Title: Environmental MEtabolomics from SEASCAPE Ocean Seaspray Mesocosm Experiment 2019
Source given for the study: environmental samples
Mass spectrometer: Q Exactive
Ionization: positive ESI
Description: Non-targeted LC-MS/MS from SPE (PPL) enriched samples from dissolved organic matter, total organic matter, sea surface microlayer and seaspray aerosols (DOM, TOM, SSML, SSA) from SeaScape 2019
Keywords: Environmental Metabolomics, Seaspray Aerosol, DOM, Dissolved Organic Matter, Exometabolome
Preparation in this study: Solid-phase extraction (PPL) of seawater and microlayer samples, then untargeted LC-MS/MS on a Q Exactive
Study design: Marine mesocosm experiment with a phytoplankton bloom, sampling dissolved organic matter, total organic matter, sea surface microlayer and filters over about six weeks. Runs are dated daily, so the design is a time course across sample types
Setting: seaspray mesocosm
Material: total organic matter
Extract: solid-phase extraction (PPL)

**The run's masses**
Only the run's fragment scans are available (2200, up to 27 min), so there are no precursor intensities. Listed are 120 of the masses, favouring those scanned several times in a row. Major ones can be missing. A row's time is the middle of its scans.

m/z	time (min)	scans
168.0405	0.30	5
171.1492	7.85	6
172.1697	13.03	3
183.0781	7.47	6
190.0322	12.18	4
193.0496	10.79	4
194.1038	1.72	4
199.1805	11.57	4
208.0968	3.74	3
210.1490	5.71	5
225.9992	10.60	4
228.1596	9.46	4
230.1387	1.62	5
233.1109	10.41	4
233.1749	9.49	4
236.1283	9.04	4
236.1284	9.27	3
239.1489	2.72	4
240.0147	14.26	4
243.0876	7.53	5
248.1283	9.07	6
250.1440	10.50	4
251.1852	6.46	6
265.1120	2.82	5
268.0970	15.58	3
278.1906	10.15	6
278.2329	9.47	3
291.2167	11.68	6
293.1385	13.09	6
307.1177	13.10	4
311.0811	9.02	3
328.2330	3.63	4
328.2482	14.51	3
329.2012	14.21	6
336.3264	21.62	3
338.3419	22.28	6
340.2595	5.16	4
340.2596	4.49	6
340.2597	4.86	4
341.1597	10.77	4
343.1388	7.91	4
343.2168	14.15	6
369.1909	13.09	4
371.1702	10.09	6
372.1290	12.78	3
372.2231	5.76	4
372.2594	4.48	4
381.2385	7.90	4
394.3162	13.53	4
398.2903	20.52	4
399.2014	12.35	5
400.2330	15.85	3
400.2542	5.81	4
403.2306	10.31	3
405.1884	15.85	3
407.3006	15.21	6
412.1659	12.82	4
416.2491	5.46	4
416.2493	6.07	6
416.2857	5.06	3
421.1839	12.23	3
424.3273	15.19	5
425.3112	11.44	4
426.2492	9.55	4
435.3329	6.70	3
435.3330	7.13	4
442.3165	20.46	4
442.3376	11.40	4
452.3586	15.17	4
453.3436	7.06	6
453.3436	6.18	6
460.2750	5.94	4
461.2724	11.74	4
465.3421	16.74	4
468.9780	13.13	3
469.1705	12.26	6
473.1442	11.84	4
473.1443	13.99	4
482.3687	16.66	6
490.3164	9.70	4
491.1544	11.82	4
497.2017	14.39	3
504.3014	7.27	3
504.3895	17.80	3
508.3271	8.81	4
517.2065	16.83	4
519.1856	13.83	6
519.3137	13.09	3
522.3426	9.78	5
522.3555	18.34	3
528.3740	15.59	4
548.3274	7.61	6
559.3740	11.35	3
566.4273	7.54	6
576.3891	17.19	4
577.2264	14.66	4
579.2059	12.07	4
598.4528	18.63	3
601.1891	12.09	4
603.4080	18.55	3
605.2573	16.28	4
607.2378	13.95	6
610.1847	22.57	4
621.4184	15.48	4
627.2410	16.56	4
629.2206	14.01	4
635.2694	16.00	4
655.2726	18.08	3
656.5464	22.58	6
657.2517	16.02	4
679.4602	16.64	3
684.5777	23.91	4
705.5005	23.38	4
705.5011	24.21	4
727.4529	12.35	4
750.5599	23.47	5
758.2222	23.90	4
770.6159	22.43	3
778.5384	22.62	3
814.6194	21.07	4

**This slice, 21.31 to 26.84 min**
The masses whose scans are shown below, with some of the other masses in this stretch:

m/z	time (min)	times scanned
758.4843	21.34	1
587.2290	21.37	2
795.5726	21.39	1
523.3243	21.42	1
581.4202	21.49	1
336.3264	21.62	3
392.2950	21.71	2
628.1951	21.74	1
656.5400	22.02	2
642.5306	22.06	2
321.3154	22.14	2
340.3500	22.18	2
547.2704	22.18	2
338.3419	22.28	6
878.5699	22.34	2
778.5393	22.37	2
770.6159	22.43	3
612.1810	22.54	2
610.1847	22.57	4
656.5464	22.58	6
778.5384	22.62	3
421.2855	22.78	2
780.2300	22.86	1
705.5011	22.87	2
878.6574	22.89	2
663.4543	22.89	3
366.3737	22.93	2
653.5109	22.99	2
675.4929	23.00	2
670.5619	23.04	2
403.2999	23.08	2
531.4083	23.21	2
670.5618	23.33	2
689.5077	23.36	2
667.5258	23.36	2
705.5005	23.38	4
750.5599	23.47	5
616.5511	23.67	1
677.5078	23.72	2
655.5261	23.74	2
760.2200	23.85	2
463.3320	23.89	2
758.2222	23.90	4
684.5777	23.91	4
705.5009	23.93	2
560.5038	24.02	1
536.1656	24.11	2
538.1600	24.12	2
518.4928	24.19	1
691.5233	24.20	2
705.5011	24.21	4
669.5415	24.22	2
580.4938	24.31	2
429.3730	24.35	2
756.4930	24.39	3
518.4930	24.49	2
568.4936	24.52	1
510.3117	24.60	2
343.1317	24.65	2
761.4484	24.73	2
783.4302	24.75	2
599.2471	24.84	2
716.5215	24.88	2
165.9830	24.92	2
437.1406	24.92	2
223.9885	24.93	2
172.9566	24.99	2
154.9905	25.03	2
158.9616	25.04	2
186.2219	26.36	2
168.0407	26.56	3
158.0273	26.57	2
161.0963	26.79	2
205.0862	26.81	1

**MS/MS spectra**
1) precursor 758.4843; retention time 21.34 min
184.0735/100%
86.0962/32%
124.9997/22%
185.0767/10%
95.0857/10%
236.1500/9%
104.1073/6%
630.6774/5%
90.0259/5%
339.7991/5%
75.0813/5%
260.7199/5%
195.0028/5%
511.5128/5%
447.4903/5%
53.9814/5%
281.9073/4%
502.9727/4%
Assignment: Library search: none. No formula scored well. By mass alone: 104.1073 C5H14NO+, 95.0857 C7H11+, 86.0962 C5H12N+.

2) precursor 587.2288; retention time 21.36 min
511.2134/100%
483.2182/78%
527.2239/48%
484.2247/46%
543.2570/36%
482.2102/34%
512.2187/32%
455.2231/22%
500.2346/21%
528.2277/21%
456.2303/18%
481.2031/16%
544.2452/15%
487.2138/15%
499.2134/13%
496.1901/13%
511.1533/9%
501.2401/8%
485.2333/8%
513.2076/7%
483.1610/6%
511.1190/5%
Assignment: Tentative composition C35H31N4O5+. (p = 0.51).
Peaks: 511.2134 C33H27N4O2+ | 500.2346 C33H30N3O2+ | 499.2134 C32H27N4O2+ | 496.1901 C34H26NO3+ | 487.2138 C31H27N4O2+ | 485.2333 C32H29N4O+ | 483.1610 C34H19N4+ | 481.2031 C32H25N4O+ | 456.2303 C31H28N4+•

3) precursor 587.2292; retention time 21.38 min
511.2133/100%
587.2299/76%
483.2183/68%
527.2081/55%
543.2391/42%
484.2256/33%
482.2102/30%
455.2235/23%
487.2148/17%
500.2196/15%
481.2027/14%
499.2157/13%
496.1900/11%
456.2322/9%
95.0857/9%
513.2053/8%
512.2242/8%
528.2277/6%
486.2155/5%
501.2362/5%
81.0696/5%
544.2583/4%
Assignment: Ion C35H31N4O5+, likely [M+H]+ of C35H30N4O5; structure open. (p = 0.73). Class: Tetrapyrroles and derivatives.
Peaks: 587.2299 C35H31N4O5+ (precursor) | 543.2391 C34H31N4O3+ | 528.2277 C34H30N3O3+ | 527.2081 C33H27N4O3+ | 511.2133 C33H27N4O2+ | 499.2157 C34H29NO3+• | 496.1900 C34H26NO3+ | 487.2148 C33H29NO3+• | 483.2183 C32H27N4O+ | 481.2027 C32H25N4O+ | 456.2322 C33H30NO+ | 455.2235 C31H27N4+ | 95.0857 C7H11+ | 81.0696 C6H9+
Ranked candidates for C35H30N4O5 [M+H]+: C=CC1=C(C)c2cc3[nH]c(c(C=CC(=O)O)c3C)c3c4nc(cc5[nH]c(cc1n2)c(C)c5C=C)C(C)=C4C(=O)C3C(=O)OC: 0.44 | other: 0.56

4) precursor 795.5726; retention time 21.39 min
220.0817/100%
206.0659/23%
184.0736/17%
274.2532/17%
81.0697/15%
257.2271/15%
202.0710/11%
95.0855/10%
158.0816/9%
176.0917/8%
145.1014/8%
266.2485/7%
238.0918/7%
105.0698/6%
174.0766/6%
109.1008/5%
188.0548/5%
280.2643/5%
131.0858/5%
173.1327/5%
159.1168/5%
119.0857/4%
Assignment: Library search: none. No formula scored well. By mass alone: 173.1327 C13H17+, 158.0816 C7H12NO3+, 145.1014 C11H13+, 131.0858 C10H11+, 109.1008 C8H13+, 105.0698 C8H9+, 95.0855 C7H11+, 81.0697 C6H9+.

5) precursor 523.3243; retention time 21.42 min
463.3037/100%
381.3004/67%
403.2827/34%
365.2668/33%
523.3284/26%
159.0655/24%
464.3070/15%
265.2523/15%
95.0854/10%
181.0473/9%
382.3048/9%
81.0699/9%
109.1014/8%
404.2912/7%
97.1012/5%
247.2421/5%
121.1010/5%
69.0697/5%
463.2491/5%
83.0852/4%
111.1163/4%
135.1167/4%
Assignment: Ion C27H48NaO8+, likely [M+Na]+ of C27H48O8; structure open. (p = 0.96).
Peaks: 523.3284 C27H48NaO8+ (precursor) | 463.3037 C25H44NaO6+ | 403.2827 C23H40NaO4+ | 381.3004 C23H41O4+ | 365.2668 C20H38NaO4+ | 265.2523 C18H33O+ | 247.2421 C18H31+ | 181.0473 C7H10NaO4+ | 159.0655 C7H11O4+ | 135.1167 C10H15+ | 121.1010 C9H13+ | 111.1163 C8H15+ | 109.1014 C8H13+ | 97.1012 C7H13+ | 95.0854 C7H11+ | 83.0852 C6H11+ | 81.0699 C6H9+ | 69.0697 C5H9+

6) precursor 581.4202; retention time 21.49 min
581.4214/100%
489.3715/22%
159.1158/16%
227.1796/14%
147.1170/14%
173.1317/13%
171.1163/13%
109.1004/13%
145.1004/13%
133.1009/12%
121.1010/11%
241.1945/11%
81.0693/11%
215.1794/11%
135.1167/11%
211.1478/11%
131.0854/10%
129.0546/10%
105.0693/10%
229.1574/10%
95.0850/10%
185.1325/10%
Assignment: Tentative composition C37H57O5+. (p = 0.83).
Peaks: 581.4214 C37H57O5+ (precursor) | 489.3715 C34H49O2+ | 241.1945 C18H25+ | 227.1796 C17H23+ | 215.1794 C16H23+ | 211.1478 C16H19+ | 185.1325 C14H17+ | 173.1317 C13H17+ | 171.1163 C13H15+ | 147.1170 C11H15+ | 145.1004 C11H13+ | 135.1167 C10H15+ | 133.1009 C10H13+ | 131.0854 C10H11+ | 129.0546 C6H9O3+ | 121.1010 C9H13+ | 109.1004 C8H13+ | 105.0693 C8H9+ | 95.0850 C7H11+ | 81.0693 C6H9+

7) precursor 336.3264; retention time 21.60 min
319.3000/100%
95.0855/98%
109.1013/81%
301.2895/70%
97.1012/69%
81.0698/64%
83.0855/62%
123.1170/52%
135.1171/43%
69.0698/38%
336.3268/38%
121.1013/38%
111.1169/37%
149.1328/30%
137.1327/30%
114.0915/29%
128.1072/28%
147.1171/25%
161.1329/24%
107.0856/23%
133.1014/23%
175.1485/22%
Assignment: Tentatively the lipid FA 22:2 amide (C22H41NO, [M+H]+). (p = 0.60).
Peaks: 336.3268 C22H42NO+ (precursor) | 319.3000 C22H39O+ | 301.2895 C22H37+ | 175.1485 C13H19+ | 161.1329 C12H17+ | 149.1328 C11H17+ | 147.1171 C11H15+ | 137.1327 C10H17+ | 135.1171 C10H15+ | 133.1014 C10H13+ | 128.1072 C7H14NO+ | 123.1170 C9H15+ | 121.1013 C9H13+ | 114.0915 C6H12NO+ | 111.1169 C8H15+ | 109.1013 C8H13+ | 107.0856 C8H11+ | 97.1012 C7H13+ | 95.0855 C7H11+ | 83.0855 C6H11+ | 81.0698 C6H9+ | 69.0698 C5H9+

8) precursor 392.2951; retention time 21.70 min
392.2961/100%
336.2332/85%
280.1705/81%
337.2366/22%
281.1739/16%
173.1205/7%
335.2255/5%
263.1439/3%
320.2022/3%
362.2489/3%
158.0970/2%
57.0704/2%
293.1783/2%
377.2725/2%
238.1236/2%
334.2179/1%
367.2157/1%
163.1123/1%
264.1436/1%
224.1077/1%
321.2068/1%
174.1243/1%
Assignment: Ion C27H38NO+, likely [M+H]+ of C27H37NO; structure open. (p = 0.80).
Peaks: 392.2961 C27H38NO+ (precursor) | 336.2332 C23H30NO+ | 280.1705 C19H22NO+

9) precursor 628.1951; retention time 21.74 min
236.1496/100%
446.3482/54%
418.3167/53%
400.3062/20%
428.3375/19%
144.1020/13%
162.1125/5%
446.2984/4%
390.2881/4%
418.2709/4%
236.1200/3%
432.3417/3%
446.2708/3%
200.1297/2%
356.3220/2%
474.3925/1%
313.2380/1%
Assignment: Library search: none. No formula scored well. By mass alone: 162.1125 C7H16NO3+, 144.1020 C7H14NO2+.

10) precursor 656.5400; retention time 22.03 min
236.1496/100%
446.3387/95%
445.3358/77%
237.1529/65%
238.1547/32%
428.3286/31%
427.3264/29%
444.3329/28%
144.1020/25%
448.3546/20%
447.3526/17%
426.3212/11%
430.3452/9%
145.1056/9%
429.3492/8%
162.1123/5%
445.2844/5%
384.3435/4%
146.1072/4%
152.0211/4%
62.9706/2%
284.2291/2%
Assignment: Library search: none. No formula scored well. By mass alone: 162.1123 C7H16NO3+, 144.1020 C7H14NO2+.

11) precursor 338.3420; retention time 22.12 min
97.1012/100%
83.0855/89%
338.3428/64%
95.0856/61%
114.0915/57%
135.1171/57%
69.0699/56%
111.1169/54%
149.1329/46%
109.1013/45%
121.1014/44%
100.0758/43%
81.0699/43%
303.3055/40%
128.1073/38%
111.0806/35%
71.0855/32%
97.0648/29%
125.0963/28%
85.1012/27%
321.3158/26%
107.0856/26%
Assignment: Ion C22H44NO+, likely [M+H]+ of C22H43NO; structure open. (p = 0.96). Class: Fatty Acyls.
Peaks: 338.3428 C22H44NO+ (precursor) | 321.3158 C22H41O+ | 303.3055 C22H39+ | 149.1329 C11H17+ | 135.1171 C10H15+ | 128.1073 C7H14NO+ | 125.0963 C8H13O+ | 121.1014 C9H13+ | 114.0915 C6H12NO+ | 111.1169 C8H15+ | 111.0806 C7H11O+ | 109.1013 C8H13+ | 107.0856 C8H11+ | 100.0758 C5H10NO+ | 97.1012 C7H13+ | 97.0648 C6H9O+ | 95.0856 C7H11+ | 85.1012 C6H13+ | 83.0855 C6H11+ | 81.0699 C6H9+ | 71.0855 C5H11+ | 69.0699 C5H9+

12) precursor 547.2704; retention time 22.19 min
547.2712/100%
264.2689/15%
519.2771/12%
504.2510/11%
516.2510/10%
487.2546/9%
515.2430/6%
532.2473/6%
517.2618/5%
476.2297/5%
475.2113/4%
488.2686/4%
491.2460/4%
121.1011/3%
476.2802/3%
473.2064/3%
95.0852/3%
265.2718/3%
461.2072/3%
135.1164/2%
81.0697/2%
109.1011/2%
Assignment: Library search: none. Ranked ion formulas (unconfirmed): C21H43N2O14+ 0.11. Losses from the precursor: CH4O to 515.2430. By mass alone: 135.1164 C10H15+, 121.1011 C9H13+, 109.1011 C8H13+, 95.0852 C7H11+, 81.0697 C6H9+.

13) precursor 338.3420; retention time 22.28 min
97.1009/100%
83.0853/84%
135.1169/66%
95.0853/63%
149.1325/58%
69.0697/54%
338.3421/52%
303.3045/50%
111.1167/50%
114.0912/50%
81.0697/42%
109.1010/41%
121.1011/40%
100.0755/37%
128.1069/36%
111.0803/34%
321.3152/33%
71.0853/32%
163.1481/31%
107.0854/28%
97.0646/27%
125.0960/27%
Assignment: Ion C22H44NO+, likely [M+H]+ of C22H43NO; structure open. (p = 0.97). Class: Fatty Acyls.
Peaks: 338.3421 C22H44NO+ (precursor) | 321.3152 C22H41O+ | 303.3045 C22H39+ | 163.1481 C12H19+ | 149.1325 C11H17+ | 135.1169 C10H15+ | 128.1069 C7H14NO+ | 125.0960 C8H13O+ | 121.1011 C9H13+ | 114.0912 C6H12NO+ | 111.1167 C8H15+ | 111.0803 C7H11O+ | 109.1010 C8H13+ | 107.0854 C8H11+ | 100.0755 C5H10NO+ | 97.1009 C7H13+ | 97.0646 C6H9O+ | 95.0853 C7H11+ | 83.0853 C6H11+ | 81.0697 C6H9+ | 71.0853 C5H11+ | 69.0697 C5H9+

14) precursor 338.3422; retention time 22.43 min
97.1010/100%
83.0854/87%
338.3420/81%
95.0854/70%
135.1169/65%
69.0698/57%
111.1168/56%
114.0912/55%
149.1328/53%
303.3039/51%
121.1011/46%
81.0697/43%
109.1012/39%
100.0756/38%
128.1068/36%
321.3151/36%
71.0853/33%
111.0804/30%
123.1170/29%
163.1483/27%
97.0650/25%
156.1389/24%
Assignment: Ion C22H44NO+, likely [M+H]+ of C22H43NO; structure open. (p = 0.96). Class: Fatty Acyls.
Peaks: 338.3420 C22H44NO+ (precursor) | 321.3151 C22H41O+ | 303.3039 C22H39+ | 163.1483 C12H19+ | 156.1389 C9H18NO+ | 149.1328 C11H17+ | 135.1169 C10H15+ | 128.1068 C7H14NO+ | 123.1170 C9H15+ | 121.1011 C9H13+ | 114.0912 C6H12NO+ | 111.1168 C8H15+ | 111.0804 C7H11O+ | 109.1012 C8H13+ | 100.0756 C5H10NO+ | 97.1010 C7H13+ | 97.0650 C6H9O+ | 95.0854 C7H11+ | 83.0854 C6H11+ | 81.0697 C6H9+ | 71.0853 C5H11+ | 69.0698 C5H9+

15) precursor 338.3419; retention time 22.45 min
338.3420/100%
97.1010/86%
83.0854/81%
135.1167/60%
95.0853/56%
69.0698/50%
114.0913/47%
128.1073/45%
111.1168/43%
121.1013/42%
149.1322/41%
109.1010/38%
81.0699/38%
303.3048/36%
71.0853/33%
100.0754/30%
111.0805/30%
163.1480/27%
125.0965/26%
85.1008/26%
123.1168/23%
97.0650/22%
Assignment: Ion C22H44NO+, likely [M+H]+ of C22H43NO; structure open. (p = 0.96).
Peaks: 338.3420 C22H44NO+ (precursor) | 303.3048 C22H39+ | 163.1480 C12H19+ | 149.1322 C11H17+ | 135.1167 C10H15+ | 128.1073 C7H14NO+ | 125.0965 C8H13O+ | 123.1168 C9H15+ | 121.1013 C9H13+ | 114.0913 C6H12NO+ | 111.1168 C8H15+ | 111.0805 C7H11O+ | 109.1010 C8H13+ | 100.0754 C5H10NO+ | 97.1010 C7H13+ | 97.0650 C6H9O+ | 95.0853 C7H11+ | 85.1008 C6H13+ | 83.0854 C6H11+ | 81.0699 C6H9+ | 71.0853 C5H11+ | 69.0698 C5H9+

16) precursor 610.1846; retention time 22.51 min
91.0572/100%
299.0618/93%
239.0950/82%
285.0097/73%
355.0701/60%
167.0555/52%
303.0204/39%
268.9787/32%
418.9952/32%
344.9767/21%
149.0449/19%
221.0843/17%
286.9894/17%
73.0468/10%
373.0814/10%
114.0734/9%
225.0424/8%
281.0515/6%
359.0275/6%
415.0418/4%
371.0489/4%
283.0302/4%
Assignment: Reads as siloxane background ion. (p = 0.95)

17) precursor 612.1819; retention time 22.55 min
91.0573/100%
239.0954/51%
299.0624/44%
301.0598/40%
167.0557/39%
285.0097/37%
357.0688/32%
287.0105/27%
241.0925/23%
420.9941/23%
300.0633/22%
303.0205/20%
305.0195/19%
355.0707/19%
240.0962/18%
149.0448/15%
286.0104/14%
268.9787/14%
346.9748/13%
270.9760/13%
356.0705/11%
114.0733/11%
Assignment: Reads as siloxane background ion. A better scan would help confirm this. (p = 0.66)

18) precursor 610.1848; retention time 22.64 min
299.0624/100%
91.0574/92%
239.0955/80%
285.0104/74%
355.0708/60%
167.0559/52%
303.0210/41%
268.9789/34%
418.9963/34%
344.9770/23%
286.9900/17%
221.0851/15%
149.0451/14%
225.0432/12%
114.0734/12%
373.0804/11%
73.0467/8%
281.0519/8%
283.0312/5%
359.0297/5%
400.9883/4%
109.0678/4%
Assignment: Reads as siloxane background ion. (p = 0.95)

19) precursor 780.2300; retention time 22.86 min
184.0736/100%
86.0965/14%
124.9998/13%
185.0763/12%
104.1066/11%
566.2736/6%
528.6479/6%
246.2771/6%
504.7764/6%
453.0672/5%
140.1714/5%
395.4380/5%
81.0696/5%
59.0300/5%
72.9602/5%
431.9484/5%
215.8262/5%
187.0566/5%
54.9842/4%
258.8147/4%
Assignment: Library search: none. No formula scored well. By mass alone: 104.1066 C5H14NO+, 86.0965 C5H12N+.

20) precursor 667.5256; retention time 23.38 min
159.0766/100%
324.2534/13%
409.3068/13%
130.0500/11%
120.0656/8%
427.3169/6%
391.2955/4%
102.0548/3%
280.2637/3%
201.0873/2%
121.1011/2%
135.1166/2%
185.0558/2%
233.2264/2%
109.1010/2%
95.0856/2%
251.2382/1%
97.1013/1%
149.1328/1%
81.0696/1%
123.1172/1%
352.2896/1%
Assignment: Ion C38H71N2O7+, likely [M+H]+ of C38H70N2O7; structure open. (p = 0.99). Class: Carboxylic acids and derivatives.
Peaks: 427.3169 C23H43N2O5+ | 409.3068 C23H41N2O4+ | 324.2534 C19H34NO3+ | 159.0766 C6H11N2O3+ | 130.0500 C5H8NO3+ | 120.0656 C4H10NO3+
Ranked candidates for C38H70N2O7 [M+H]+: COC(=O)C(CO)NC(=O)CNC(=O)CC(CCCCCCCCCCCC(C)C)OC(=O)CCC=CCCCCCCCC(C)C: 0.30 | CC(C)CCCCCCCC=CCCC(=O)OC(CCCCCCCCCCCC(C)C)CC(=O)NCC(=O)NC(C(=O)O)C(C)O (in silico): 0.04 | other: 0.66

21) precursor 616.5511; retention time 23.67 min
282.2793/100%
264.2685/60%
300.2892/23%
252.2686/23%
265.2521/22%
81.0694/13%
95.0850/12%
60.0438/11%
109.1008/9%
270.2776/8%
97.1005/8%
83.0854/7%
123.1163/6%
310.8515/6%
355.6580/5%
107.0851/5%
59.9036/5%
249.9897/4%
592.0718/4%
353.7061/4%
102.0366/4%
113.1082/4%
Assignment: Composition C36H74NO6+; not identified further. (p = 0.96).
Peaks: 300.2892 C18H38NO2+ | 282.2793 C18H36NO+ | 265.2521 C18H33O+ | 264.2685 C18H34N+ | 252.2686 C17H34N+ | 123.1163 C9H15+ | 109.1008 C8H13+ | 107.0851 C8H11+ | 97.1005 C7H13+ | 95.0850 C7H11+ | 83.0854 C6H11+ | 81.0694 C6H9+ | 60.0438 C2H6NO+

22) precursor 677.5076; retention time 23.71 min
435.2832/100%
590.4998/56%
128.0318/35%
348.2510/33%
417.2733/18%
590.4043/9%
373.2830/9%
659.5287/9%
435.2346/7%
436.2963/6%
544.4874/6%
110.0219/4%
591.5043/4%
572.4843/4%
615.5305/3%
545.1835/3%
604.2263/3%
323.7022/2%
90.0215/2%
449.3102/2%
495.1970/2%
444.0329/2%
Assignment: Ion C37H70N2NaO7+, likely [M+Na]+ of C37H70N2O7; structure open. (p = 0.97). Class: Carboxylic acids and derivatives.
Peaks: 590.4998 C33H68NO7+ | 590.4043 C32H57NNaO7+ | 435.2832 C22H40N2NaO5+ | 435.2346 C22H36NaO7+ | 417.2733 C22H38N2NaO4+ | 373.2830 C21H38N2NaO2+ | 348.2510 C19H35NNaO3+ | 128.0318 C3H7NNaO3+ | 110.0219 C3H5NNaO2+
Ranked candidates for C37H70N2O7 [M+Na]+: CC(C)CCCCCCCCCCCC(=O)OC(CCCCCCCCCCCC(C)C)CC(=O)NCC(=O)NC(CO)C(=O)O: 0.49 | NAGlySer 15:0/17:0, CCCCCCCCCCCCCCC(=O)OC(CCCCCCCC)CCCCCCCC(=O)NCC(=O)NC(CO)C(=O)O: 0.06 | CCCC(C)CCCCCCCCCC(CC(=O)NCC(=O)NC(CO)C(=O)O)OC(=O)CCCCCCCCCCCC(C)C: 0.05 | other: 0.40

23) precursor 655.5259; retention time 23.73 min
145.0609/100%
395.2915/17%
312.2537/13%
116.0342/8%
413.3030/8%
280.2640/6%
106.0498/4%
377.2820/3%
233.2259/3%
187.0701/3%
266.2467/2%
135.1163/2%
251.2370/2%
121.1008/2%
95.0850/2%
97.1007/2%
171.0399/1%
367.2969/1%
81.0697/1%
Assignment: Comes out with scan 22, and the two masses fit one molecule, C37H70N2O7, as [M+Na]+ there and [M+H]+ here. The ion is then C37H71N2O7+.
Peaks: 395.2915 C22H39N2O4+ | 312.2537 C18H34NO3+ | 280.2640 C18H34NO+ | 145.0609 C5H9N2O3+ | 116.0342 C4H6NO3+
Ranked candidates for C37H70N2O7 [M+H]+: CC(C)CCCCCCCCCCCC(=O)OC(CCCCCCCCCCCC(C)C)CC(=O)NCC(=O)NC(CO)C(=O)O: 0.49 | NAGlySer 15:0/17:0, CCCCCCCCCCCCCCC(=O)OC(CCCCCCCC)CCCCCCCC(=O)NCC(=O)NC(CO)C(=O)O: 0.08 | other: 0.43

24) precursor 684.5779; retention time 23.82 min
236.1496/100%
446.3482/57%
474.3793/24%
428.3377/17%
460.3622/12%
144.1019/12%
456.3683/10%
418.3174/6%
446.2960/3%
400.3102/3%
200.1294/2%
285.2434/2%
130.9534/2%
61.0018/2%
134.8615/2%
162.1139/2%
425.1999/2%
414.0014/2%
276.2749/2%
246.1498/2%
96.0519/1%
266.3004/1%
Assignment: Fragments are those of a DGTS or DGTA betaine lipid. Mass fits DGTS 30:0, C40H77NO7, as [M+H]+.
Peaks: 474.3793 C26H52NO6+ | 460.3622 C25H50NO6+ | 456.3683 C26H50NO5+ | 446.3482 C24H48NO6+ | 428.3377 C24H46NO5+ | 418.3174 C22H44NO6+ | 236.1496 C10H22NO5+ | 144.1019 C7H14NO2+

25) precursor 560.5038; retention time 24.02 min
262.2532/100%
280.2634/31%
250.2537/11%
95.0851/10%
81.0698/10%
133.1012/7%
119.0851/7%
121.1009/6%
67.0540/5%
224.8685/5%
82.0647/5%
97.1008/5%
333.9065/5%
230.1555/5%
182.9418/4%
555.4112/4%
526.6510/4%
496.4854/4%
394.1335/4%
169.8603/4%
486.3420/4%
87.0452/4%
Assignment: Likely the lipid Cer 36:4;O2 (C36H65NO3, [M+H]+). (p = 0.72).
Peaks: 280.2634 C18H34NO+ | 262.2532 C18H32N+ | 250.2537 C17H32N+ | 133.1012 C10H13+ | 121.1009 C9H13+ | 119.0851 C9H11+ | 97.1008 C7H13+ | 95.0851 C7H11+ | 82.0647 C5H8N+ | 81.0698 C6H9+ | 67.0540 C5H7+

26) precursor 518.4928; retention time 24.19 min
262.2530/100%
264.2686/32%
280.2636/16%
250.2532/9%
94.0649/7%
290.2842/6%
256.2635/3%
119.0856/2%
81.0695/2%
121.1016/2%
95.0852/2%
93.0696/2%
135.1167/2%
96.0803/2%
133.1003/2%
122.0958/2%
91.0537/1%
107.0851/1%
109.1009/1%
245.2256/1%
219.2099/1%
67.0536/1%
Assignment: Cer 34:2;O2, C34H65NO3, [M+H-H2O]+; ceramide by its class-specific fragments. Only the total of carbons and double bonds is known.
Peaks: 290.2842 C20H36N+ | 280.2636 C18H34NO+ | 264.2686 C18H34N+ | 262.2530 C18H32N+ | 250.2532 C17H32N+ | 94.0649 C6H8N+

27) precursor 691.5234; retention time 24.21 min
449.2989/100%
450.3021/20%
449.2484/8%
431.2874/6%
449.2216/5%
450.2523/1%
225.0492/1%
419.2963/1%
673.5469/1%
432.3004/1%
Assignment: Ion C38H72N2NaO7+, likely [M+Na]+ of C38H72N2O7; structure open. (p = 0.91).
Peaks: 449.2989 C23H42N2NaO5+ | 431.2874 C23H40N2NaO4+
Ranked candidates for C38H72N2O7 [M+Na]+: CC(C)CCCCCCCCCCCC(=O)OC(CCCCCCCCCCCC(C)C)CC(=O)NCCC(=O)NC(CO)C(=O)O: 0.10 | COC(=O)C(CO)NC(=O)CNC(=O)CC(CCCCCCCCCCCC(C)C)OC(=O)CCCCCCCCCCCC(C)C (in silico): 0.10 | CC(C)CCCCCCCCCCCC(=O)OC(CCCCCCCCCCCC(C)C)CC(=O)NCC(=O)NC(C(=O)O)C(C)O: 0.04 | CC(C)CCCCCCCCCCCCC(CC(=O)NCC(=O)NC(CO)C(=O)O)OC(=O)CCCCCCCCCCCC(C)C (in silico): 0.03 | other: 0.73

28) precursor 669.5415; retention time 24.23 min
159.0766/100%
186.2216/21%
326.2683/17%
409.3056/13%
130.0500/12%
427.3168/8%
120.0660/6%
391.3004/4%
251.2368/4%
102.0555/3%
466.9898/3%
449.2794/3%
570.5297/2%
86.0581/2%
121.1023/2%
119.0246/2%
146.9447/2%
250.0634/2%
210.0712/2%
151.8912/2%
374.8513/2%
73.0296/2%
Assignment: Appears at about the same time as scan 27, and the two masses fit one molecule, C38H72N2O7, as [M+Na]+ there and [M+H]+ here. So this ion is probably C38H73N2O7+.
Peaks: 427.3168 C23H43N2O5+ | 409.3056 C23H41N2O4+ | 326.2683 C19H36NO3+ | 186.2216 C12H28N+ | 159.0766 C6H11N2O3+ | 130.0500 C5H8NO3+ | 120.0660 C4H10NO3+

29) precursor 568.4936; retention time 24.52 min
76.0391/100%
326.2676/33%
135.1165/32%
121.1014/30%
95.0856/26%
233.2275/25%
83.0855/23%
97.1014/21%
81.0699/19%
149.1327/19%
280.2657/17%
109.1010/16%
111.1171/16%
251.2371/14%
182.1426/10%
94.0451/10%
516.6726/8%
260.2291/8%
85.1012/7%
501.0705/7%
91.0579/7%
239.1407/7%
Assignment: Ion C34H66NO5+, likely [M+H]+ of C34H65NO5; structure open. (p = 0.95). Class: Carboxylic acids and derivatives.
Peaks: 251.2371 C17H31O+ | 149.1327 C11H17+ | 135.1165 C10H15+ | 121.1014 C9H13+ | 111.1171 C8H15+ | 109.1010 C8H13+ | 97.1014 C7H13+ | 95.0856 C7H11+ | 85.1012 C6H13+ | 83.0855 C6H11+ | 81.0699 C6H9+ | 76.0391 C2H6NO2+
Ranked candidates for C34H65NO5 [M+H]+: CC(C)CCCCCCCCCCCC(=O)OC(CCCCCCCCCCCC(C)C)CC(=O)NCC(=O)O: 0.48 | other: 0.52

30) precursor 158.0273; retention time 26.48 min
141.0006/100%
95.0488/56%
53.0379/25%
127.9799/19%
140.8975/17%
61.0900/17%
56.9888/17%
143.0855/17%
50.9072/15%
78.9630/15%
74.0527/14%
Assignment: [M+H]+ of C6H7NO2S; best candidate, uncertain: Benzenesulfonamide, NS(=O)(=O)c1ccccc1. (p = 0.69). Class: Benzene and substituted derivatives. A better scan would help confirm this.
Peaks: 141.0006 C6H5O2S+ | 127.9799 C4H2NO2S+ | 95.0488 C6H7O+ | 53.0379 C4H5+
Ranked candidates for C6H7NO2S [M+H]+: Benzenesulfonamide, NS(=O)(=O)c1ccccc1: 0.69 | other: 0.31

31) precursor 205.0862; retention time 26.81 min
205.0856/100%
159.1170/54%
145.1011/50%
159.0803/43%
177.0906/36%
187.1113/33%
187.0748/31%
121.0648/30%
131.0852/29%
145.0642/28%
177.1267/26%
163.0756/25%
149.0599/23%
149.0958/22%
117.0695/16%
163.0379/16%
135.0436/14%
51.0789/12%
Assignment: Composition C12H13O3+; not identified further. (p = 0.99).
Peaks: 205.0856 C12H13O3+ (precursor) | 187.0748 C12H11O2+ | 177.0906 C11H13O2+ | 163.0756 C10H11O2+ | 159.0803 C11H11O+ | 149.0958 C10H13O+ | 149.0599 C9H9O2+ | 145.0642 C10H9O+ | 135.0436 C8H7O2+ | 131.0852 C10H11+ | 121.0648 C8H9O+ | 117.0695 C9H9+

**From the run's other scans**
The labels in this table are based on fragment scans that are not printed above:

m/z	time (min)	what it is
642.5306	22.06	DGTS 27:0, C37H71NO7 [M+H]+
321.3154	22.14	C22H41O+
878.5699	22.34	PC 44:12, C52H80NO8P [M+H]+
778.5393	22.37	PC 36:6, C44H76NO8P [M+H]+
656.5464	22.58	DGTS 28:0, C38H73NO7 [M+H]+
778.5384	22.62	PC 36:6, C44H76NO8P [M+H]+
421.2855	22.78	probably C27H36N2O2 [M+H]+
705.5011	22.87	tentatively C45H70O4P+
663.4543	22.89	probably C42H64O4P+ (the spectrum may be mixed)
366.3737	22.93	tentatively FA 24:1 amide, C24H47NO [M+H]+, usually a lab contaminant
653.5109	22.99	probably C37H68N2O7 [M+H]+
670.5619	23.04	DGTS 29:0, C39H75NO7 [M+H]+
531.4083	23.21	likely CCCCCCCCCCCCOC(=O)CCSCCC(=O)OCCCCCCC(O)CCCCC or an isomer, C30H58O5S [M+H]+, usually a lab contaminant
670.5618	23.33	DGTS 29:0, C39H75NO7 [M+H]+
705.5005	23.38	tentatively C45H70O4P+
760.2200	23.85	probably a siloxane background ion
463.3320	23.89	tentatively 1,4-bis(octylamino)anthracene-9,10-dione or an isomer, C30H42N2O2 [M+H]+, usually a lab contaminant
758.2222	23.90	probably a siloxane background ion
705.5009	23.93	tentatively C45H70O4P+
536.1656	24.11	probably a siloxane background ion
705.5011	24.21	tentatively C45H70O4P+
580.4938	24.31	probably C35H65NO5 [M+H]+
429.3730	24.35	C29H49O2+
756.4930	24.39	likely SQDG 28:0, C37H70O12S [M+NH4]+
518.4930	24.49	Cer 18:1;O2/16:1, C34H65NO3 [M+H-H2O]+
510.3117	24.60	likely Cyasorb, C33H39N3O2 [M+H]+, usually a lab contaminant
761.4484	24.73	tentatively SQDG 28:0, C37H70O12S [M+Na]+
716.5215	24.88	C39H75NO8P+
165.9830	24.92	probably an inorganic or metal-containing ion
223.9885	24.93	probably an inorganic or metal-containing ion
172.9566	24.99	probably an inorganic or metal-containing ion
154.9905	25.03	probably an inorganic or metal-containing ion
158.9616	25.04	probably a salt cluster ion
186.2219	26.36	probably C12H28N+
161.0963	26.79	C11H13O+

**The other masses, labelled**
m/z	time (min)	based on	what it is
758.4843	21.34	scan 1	unknown
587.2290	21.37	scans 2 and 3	probably C35H30N4O5 [M+H]+
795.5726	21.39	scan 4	unknown
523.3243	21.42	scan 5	probably C27H48O8 [M+Na]+
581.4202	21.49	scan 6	tentatively C37H57O5+
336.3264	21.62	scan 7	tentatively FA 22:2 amide, C22H41NO [M+H]+, usually a lab contaminant
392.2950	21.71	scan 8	probably C27H37NO [M+H]+
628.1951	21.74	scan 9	unknown
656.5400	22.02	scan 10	unknown
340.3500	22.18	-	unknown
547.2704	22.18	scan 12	unknown
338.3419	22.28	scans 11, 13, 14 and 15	probably C22H43NO [M+H]+
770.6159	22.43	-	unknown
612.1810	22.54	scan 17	probably a siloxane background ion
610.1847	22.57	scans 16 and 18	probably a siloxane background ion
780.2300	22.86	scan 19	unknown
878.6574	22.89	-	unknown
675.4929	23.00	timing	probably [M+Na]+ of the molecule that gives 653.5109 (C37H68N2O7)
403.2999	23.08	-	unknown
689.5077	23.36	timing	probably [M+Na]+ of the molecule that gives 667.5258 (C38H70N2O7)
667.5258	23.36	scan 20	probably C38H70N2O7 [M+H]+
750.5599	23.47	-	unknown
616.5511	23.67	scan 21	C36H74NO6+
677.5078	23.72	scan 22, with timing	probably [M+Na]+ of the molecule that gives 655.5261 (C37H70N2O7)
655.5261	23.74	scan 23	probably C37H70N2O7 [M+H]+
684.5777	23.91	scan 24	DGTS 30:0, C40H77NO7 [M+H]+
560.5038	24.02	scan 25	likely Cer 36:4;O2, C36H65NO3 [M+H]+
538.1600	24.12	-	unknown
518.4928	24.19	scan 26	Cer 34:2;O2, C34H65NO3 [M+H-H2O]+
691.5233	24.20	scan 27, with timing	probably [M+Na]+ of the molecule that gives 669.5415 (C38H72N2O7)
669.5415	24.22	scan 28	probably C38H72N2O7 [M+H]+
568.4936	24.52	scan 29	probably C34H65NO5 [M+H]+
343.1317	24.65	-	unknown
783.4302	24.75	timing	probably [M+2Na-H]+ of the molecule that gives 761.4484 (tentatively SQDG 28:0)
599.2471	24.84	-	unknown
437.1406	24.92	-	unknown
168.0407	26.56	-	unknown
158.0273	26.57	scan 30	tentatively Benzenesulfonamide, C6H7NO2S [M+H]+
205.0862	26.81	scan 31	C12H13O3+

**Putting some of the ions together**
- At 22.99 min, 2 masses probably come from one molecule, C37H68N2O7: 653.5109 [M+H]+ and 675.4929 [M+Na]+.
- At 23.36 min, 2 masses probably come from one molecule, C38H70N2O7: 667.5258 [M+H]+ and 689.5077 [M+Na]+.
- At 23.74 min, 2 masses probably come from one molecule, C37H70N2O7: 655.5261 [M+H]+ and 677.5078 [M+Na]+.
- At 24.22 min, 2 masses probably come from one molecule, C38H72N2O7: 669.5415 [M+H]+ and 691.5233 [M+Na]+.
- At 24.73 min, 2 masses probably come from one molecule, tentatively SQDG 28:0 (C37H70O12S): 761.4484 [M+Na]+ and 783.4302 [M+2Na-H]+.